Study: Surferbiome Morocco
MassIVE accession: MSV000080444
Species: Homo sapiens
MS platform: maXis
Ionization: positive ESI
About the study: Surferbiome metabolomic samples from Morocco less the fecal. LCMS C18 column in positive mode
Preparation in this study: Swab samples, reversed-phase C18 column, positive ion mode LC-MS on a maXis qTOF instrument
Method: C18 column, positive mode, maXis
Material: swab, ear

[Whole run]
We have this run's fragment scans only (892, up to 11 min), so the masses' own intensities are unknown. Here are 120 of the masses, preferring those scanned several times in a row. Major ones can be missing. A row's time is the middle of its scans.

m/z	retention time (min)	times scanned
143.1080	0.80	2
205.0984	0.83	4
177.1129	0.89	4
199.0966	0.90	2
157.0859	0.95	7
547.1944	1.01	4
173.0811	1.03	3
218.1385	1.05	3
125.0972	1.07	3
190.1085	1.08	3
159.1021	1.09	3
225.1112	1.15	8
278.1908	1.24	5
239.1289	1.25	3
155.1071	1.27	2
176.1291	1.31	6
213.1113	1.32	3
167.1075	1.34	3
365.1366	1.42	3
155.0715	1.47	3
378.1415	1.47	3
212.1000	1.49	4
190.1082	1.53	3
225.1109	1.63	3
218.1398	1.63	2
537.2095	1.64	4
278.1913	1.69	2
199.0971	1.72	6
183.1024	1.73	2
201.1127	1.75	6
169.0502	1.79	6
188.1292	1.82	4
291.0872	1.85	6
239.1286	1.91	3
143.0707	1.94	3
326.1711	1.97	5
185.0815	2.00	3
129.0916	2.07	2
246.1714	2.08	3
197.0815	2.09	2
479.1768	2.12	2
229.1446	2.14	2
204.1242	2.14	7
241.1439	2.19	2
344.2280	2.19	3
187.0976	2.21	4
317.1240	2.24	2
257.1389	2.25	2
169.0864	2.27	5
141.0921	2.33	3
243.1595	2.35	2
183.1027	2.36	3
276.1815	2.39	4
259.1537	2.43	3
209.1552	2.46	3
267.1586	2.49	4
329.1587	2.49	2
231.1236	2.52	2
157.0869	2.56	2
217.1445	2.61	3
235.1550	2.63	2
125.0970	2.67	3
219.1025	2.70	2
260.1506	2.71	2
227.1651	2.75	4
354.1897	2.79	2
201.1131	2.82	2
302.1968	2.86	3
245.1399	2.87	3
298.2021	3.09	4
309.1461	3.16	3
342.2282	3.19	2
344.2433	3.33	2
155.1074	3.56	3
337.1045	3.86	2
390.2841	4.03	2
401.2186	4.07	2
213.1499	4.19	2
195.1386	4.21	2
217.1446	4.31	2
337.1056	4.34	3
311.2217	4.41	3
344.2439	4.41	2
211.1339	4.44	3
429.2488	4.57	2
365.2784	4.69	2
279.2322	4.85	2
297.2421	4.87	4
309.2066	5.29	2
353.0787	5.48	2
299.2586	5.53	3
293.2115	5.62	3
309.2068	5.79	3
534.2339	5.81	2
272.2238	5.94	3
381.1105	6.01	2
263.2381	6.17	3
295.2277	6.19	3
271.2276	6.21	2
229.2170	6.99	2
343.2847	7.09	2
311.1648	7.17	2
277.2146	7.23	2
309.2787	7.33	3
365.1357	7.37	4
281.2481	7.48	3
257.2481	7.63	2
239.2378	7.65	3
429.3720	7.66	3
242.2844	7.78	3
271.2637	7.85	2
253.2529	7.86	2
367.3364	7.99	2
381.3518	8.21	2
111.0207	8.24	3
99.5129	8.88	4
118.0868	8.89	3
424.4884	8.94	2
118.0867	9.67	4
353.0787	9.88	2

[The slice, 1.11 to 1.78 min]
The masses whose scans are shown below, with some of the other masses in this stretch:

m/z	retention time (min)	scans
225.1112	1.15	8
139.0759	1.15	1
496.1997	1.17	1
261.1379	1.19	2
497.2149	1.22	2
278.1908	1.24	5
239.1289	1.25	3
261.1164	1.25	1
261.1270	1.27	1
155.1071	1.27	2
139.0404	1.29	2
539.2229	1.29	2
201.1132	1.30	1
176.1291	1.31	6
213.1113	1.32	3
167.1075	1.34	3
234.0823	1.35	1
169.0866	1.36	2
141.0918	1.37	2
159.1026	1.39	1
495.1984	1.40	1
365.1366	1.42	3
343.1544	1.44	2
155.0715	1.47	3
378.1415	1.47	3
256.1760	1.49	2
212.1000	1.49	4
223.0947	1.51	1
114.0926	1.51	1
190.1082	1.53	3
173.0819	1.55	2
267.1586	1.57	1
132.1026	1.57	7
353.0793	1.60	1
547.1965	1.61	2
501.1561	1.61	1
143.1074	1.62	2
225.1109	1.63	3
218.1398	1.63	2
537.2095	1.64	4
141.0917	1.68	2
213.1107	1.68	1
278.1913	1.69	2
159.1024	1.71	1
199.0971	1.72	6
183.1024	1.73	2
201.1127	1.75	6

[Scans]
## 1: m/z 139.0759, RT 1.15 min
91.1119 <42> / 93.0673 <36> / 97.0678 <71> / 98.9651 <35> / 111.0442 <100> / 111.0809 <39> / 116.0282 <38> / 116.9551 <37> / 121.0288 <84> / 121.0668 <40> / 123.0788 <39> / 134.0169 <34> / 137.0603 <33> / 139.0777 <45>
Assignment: Ion formula C8H11O2+; adduct and structure open.

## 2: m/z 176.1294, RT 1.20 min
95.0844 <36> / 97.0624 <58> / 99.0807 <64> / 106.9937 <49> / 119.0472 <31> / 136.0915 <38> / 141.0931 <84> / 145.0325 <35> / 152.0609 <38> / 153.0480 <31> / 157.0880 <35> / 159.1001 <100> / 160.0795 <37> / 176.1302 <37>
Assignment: Tentative composition C8H18NO3+. Much of the strong signal is not assigned to this ion.

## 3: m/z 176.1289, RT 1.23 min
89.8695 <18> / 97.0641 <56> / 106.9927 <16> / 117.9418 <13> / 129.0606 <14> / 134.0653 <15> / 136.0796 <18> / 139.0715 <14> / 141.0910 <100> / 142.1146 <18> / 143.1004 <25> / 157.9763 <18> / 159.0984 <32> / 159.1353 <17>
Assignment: Ion formula C8H18NO3+; adduct and structure open. Much of the strong signal is not assigned to this ion.

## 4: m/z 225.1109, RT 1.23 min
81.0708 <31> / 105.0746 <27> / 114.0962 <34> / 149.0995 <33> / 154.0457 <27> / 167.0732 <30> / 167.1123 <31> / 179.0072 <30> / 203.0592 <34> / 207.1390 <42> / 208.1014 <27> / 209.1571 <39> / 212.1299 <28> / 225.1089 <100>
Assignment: No annotation.

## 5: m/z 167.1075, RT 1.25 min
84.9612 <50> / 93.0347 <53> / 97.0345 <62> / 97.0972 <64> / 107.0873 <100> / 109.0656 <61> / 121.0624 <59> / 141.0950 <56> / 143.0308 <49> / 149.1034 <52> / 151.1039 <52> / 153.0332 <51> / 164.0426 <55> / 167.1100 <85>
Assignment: Ion formula C10H15O2+; adduct and structure open. Much of the strong signal is not assigned to this ion.

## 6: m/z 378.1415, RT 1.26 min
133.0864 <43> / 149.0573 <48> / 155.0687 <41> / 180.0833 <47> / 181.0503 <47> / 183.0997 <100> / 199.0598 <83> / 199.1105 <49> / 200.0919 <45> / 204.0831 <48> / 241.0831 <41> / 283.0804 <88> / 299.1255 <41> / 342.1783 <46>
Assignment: Candidate ion formulas, none certain: C19H19F3N3O2+ 0.16.

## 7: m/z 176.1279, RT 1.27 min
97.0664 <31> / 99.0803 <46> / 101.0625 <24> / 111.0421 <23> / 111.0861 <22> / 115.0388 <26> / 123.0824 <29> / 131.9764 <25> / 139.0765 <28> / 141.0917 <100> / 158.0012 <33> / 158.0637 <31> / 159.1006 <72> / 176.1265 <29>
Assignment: Tentative composition C8H18NO3+.

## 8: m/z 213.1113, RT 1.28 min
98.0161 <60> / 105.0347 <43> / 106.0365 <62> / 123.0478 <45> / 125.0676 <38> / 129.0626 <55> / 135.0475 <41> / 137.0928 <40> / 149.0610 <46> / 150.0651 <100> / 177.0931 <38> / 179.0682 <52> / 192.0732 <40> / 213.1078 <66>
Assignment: No confident match or formula.

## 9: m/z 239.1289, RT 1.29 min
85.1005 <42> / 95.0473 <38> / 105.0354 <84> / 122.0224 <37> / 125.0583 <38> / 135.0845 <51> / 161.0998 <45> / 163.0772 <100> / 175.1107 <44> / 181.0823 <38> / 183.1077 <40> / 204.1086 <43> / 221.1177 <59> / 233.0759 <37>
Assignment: Tentative composition C13H19O4+. Much of the strong signal is not assigned to this ion.

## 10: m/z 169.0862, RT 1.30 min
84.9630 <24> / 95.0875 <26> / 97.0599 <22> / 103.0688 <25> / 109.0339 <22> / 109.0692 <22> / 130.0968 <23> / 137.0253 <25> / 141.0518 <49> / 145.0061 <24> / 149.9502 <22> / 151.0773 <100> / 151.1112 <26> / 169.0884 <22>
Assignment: Tentative composition C9H13O3+. Much of the strong signal is not assigned to this ion.

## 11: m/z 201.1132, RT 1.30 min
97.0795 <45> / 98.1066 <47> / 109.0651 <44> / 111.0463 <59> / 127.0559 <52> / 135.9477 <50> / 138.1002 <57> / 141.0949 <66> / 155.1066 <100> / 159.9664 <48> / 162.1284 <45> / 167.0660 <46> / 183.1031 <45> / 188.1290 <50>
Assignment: Ion formula C10H17O4+; adduct and structure open. Much of the strong signal is not assigned to this ion.

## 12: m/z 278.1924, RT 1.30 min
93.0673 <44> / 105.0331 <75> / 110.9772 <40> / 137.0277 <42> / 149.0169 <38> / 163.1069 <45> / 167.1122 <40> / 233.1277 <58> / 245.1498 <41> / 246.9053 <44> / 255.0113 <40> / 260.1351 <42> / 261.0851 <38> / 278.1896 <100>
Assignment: Tentative composition C20H24N+. A better scan would help confirm this. Much of the strong signal is not assigned to this ion.

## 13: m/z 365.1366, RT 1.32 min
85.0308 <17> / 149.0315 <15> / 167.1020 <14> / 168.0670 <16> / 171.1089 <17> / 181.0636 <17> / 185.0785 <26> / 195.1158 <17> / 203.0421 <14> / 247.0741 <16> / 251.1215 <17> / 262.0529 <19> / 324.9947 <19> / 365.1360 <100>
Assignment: Tentative composition C20H22NaO5+. This ion alone may not settle the call.

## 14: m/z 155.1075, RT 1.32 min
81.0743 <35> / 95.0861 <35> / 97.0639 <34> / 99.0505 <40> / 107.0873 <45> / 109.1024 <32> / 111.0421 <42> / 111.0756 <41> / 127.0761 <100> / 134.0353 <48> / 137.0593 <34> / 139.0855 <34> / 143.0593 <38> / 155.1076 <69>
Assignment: Ion formula C9H15O2+; adduct and structure open.

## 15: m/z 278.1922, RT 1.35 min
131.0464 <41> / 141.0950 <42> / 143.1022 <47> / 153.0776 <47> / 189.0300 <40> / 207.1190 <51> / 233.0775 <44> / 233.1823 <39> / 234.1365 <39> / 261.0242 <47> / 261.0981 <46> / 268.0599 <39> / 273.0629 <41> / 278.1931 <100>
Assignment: Tentative composition C20H24N+. A better scan would help confirm this. Much of the strong signal is not assigned to this ion.

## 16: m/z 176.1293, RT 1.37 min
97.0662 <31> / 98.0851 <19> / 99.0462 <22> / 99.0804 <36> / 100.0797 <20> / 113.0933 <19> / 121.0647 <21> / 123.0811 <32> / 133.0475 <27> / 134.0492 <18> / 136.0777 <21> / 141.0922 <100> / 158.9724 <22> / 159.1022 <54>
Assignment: Ion formula C8H18NO3+; adduct and structure open.

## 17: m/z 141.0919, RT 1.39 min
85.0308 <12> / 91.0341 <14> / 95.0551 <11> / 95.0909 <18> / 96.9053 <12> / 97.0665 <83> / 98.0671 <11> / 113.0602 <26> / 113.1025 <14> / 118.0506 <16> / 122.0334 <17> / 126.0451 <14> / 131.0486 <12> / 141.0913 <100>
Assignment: Tentative composition C8H13O2+.

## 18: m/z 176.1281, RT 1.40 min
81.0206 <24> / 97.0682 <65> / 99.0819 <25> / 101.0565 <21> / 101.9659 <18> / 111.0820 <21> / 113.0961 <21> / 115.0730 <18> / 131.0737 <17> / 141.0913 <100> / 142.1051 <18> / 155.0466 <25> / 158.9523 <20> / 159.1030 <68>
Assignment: Tentative composition C8H18NO3+.

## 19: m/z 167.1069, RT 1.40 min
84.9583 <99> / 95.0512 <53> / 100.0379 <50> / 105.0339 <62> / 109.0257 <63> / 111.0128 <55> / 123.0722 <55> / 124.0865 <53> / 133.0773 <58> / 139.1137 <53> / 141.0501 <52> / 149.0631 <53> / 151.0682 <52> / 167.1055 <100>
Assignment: Small ions: 95.0512 C6H7O+.

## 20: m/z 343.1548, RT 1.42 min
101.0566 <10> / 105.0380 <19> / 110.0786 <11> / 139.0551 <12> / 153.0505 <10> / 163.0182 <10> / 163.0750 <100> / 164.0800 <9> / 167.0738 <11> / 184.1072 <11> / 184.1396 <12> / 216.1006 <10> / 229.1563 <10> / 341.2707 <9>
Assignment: [M+H]+ of C20H22O5; probably Di(propylene glycol) dibenzoate, CC(COCC(C)OC(=O)c1ccccc1)OC(=O)c1ccccc1 or a near isomer.
Possible structures for C20H22O5 [M+H]+ (probability):
Di(propylene glycol) dibenzoate, CC(COCC(C)OC(=O)c1ccccc1)OC(=O)c1ccccc1 (43%)
3-(3-benzoyloxypropoxy)propyl benzoate, O=C(OCCCOCCCOC(=O)c1ccccc1)c1ccccc1 (6%)
something else (51%)
Peaks:
139.0551 = C11H7+
163.0750 = C10H11O2+ (C10H12O3 lost)

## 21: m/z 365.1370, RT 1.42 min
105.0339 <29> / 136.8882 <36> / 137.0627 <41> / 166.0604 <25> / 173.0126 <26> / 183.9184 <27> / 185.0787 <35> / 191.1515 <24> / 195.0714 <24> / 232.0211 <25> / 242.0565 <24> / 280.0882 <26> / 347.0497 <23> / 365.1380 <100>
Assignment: Ion formula C20H22NaO5+; adduct and structure open. This ion alone may not settle the call. Much of the strong signal is not assigned to this ion.

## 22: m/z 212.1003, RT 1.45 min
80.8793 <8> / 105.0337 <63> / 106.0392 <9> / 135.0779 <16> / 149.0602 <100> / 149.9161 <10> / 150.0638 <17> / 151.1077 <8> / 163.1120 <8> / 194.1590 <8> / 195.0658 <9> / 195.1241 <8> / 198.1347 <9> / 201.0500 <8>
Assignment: Small ions: 151.1077 C5H15N2O3+.

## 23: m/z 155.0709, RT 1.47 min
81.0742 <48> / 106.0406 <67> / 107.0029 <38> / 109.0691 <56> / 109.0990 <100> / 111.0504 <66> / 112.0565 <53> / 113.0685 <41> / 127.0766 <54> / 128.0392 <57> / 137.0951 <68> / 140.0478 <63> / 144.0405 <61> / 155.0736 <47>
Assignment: Tentative composition C8H11O3+.

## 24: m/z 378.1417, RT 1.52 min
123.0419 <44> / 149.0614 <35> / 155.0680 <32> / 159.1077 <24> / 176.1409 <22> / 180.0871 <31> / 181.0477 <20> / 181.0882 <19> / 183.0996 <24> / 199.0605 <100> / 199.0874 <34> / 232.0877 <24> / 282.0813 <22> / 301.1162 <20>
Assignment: Not annotated.

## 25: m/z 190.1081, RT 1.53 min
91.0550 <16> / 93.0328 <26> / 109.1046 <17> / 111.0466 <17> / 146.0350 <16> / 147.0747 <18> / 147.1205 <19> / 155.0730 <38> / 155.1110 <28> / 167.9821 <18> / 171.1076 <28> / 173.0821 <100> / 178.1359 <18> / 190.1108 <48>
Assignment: Tentative composition C8H16NO4+.

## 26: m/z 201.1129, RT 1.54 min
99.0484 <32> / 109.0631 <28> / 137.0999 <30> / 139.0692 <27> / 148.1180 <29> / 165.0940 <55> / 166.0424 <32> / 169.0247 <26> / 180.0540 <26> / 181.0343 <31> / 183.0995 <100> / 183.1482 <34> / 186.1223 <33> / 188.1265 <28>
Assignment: Tentative composition C10H17O4+. Much of the strong signal is not assigned to this ion.

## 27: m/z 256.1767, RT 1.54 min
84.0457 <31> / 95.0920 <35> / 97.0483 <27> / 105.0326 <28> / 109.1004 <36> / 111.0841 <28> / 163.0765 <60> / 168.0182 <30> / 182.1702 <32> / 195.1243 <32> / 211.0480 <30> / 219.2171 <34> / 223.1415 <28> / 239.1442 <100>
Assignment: Small ions: 84.0457 C4H6NO+. Commonly read as 84.0457 (glutamate or glutamine fragment), though other structures fit.

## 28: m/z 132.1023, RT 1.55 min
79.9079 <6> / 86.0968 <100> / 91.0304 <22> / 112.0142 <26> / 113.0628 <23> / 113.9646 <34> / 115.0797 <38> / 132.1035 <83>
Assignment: Ion formula C6H14NO2+; adduct and structure open. A better scan would help confirm this.

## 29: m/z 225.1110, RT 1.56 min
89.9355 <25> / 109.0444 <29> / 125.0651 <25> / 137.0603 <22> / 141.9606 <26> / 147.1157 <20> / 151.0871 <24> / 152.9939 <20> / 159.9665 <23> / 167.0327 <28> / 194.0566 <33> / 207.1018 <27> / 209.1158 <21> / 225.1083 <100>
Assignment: Losses from the precursor: H2O to 207.1018.

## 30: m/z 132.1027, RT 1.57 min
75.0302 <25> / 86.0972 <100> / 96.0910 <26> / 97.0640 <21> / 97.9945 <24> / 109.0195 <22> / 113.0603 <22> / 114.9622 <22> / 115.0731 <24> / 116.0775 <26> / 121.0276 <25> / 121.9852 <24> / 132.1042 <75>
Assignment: Likely formula C6H13NO2 ([M+H]+, ion C6H14NO2+).

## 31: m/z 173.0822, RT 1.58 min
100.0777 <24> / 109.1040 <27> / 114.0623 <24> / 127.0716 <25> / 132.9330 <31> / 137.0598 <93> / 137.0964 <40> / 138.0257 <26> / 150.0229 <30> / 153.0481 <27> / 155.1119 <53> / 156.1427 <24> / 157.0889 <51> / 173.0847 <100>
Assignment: Losses from the precursor: 2 H2O to 137.0598.

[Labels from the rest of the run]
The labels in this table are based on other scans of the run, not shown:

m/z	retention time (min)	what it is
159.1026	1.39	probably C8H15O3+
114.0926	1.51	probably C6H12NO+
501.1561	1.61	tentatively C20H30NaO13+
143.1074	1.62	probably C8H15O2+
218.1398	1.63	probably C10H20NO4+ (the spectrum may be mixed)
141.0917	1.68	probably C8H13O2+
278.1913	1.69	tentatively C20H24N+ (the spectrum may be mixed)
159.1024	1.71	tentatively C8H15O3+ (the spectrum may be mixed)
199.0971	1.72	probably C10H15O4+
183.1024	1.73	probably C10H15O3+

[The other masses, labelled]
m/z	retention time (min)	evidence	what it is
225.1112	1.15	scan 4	not assigned
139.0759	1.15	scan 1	probably C8H11O2+
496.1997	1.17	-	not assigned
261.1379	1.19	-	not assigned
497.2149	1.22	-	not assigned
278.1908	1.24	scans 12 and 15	tentatively C20H24N+ (the spectrum may be mixed)
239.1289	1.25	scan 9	tentatively C13H19O4+ (the spectrum may be mixed)
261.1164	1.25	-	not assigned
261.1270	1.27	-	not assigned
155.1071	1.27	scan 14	probably C9H15O2+
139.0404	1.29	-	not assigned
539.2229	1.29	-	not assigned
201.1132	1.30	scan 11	probably C10H17O4+ (the spectrum may be mixed)
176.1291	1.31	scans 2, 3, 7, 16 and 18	tentatively C8H18NO3+ (the spectrum may be mixed)
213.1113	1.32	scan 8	not assigned
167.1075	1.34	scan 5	probably C10H15O2+ (the spectrum may be mixed)
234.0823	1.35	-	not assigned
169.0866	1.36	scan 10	tentatively C9H13O3+ (the spectrum may be mixed)
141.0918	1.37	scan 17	tentatively C8H13O2+
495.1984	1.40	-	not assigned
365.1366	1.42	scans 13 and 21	tentatively C20H22NaO5+
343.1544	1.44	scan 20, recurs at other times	likely Di(propylene glycol) dibenzoate or an isomer, C20H22O5 [M+H]+, usually a lab contaminant (perhaps background, or a peak's tail)
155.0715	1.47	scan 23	tentatively C8H11O3+
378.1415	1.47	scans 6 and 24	not assigned
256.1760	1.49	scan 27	not assigned
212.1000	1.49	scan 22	not assigned
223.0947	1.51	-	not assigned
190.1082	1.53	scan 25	tentatively C8H16NO4+
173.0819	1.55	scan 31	not assigned
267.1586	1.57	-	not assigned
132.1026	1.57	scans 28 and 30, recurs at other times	probably C6H13NO2 [M+H]+ (perhaps background, or a peak's tail)
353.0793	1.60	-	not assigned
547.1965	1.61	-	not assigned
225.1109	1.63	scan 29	not assigned
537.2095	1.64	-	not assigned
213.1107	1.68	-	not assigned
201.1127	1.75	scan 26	tentatively C10H17O4+ (the spectrum may be mixed)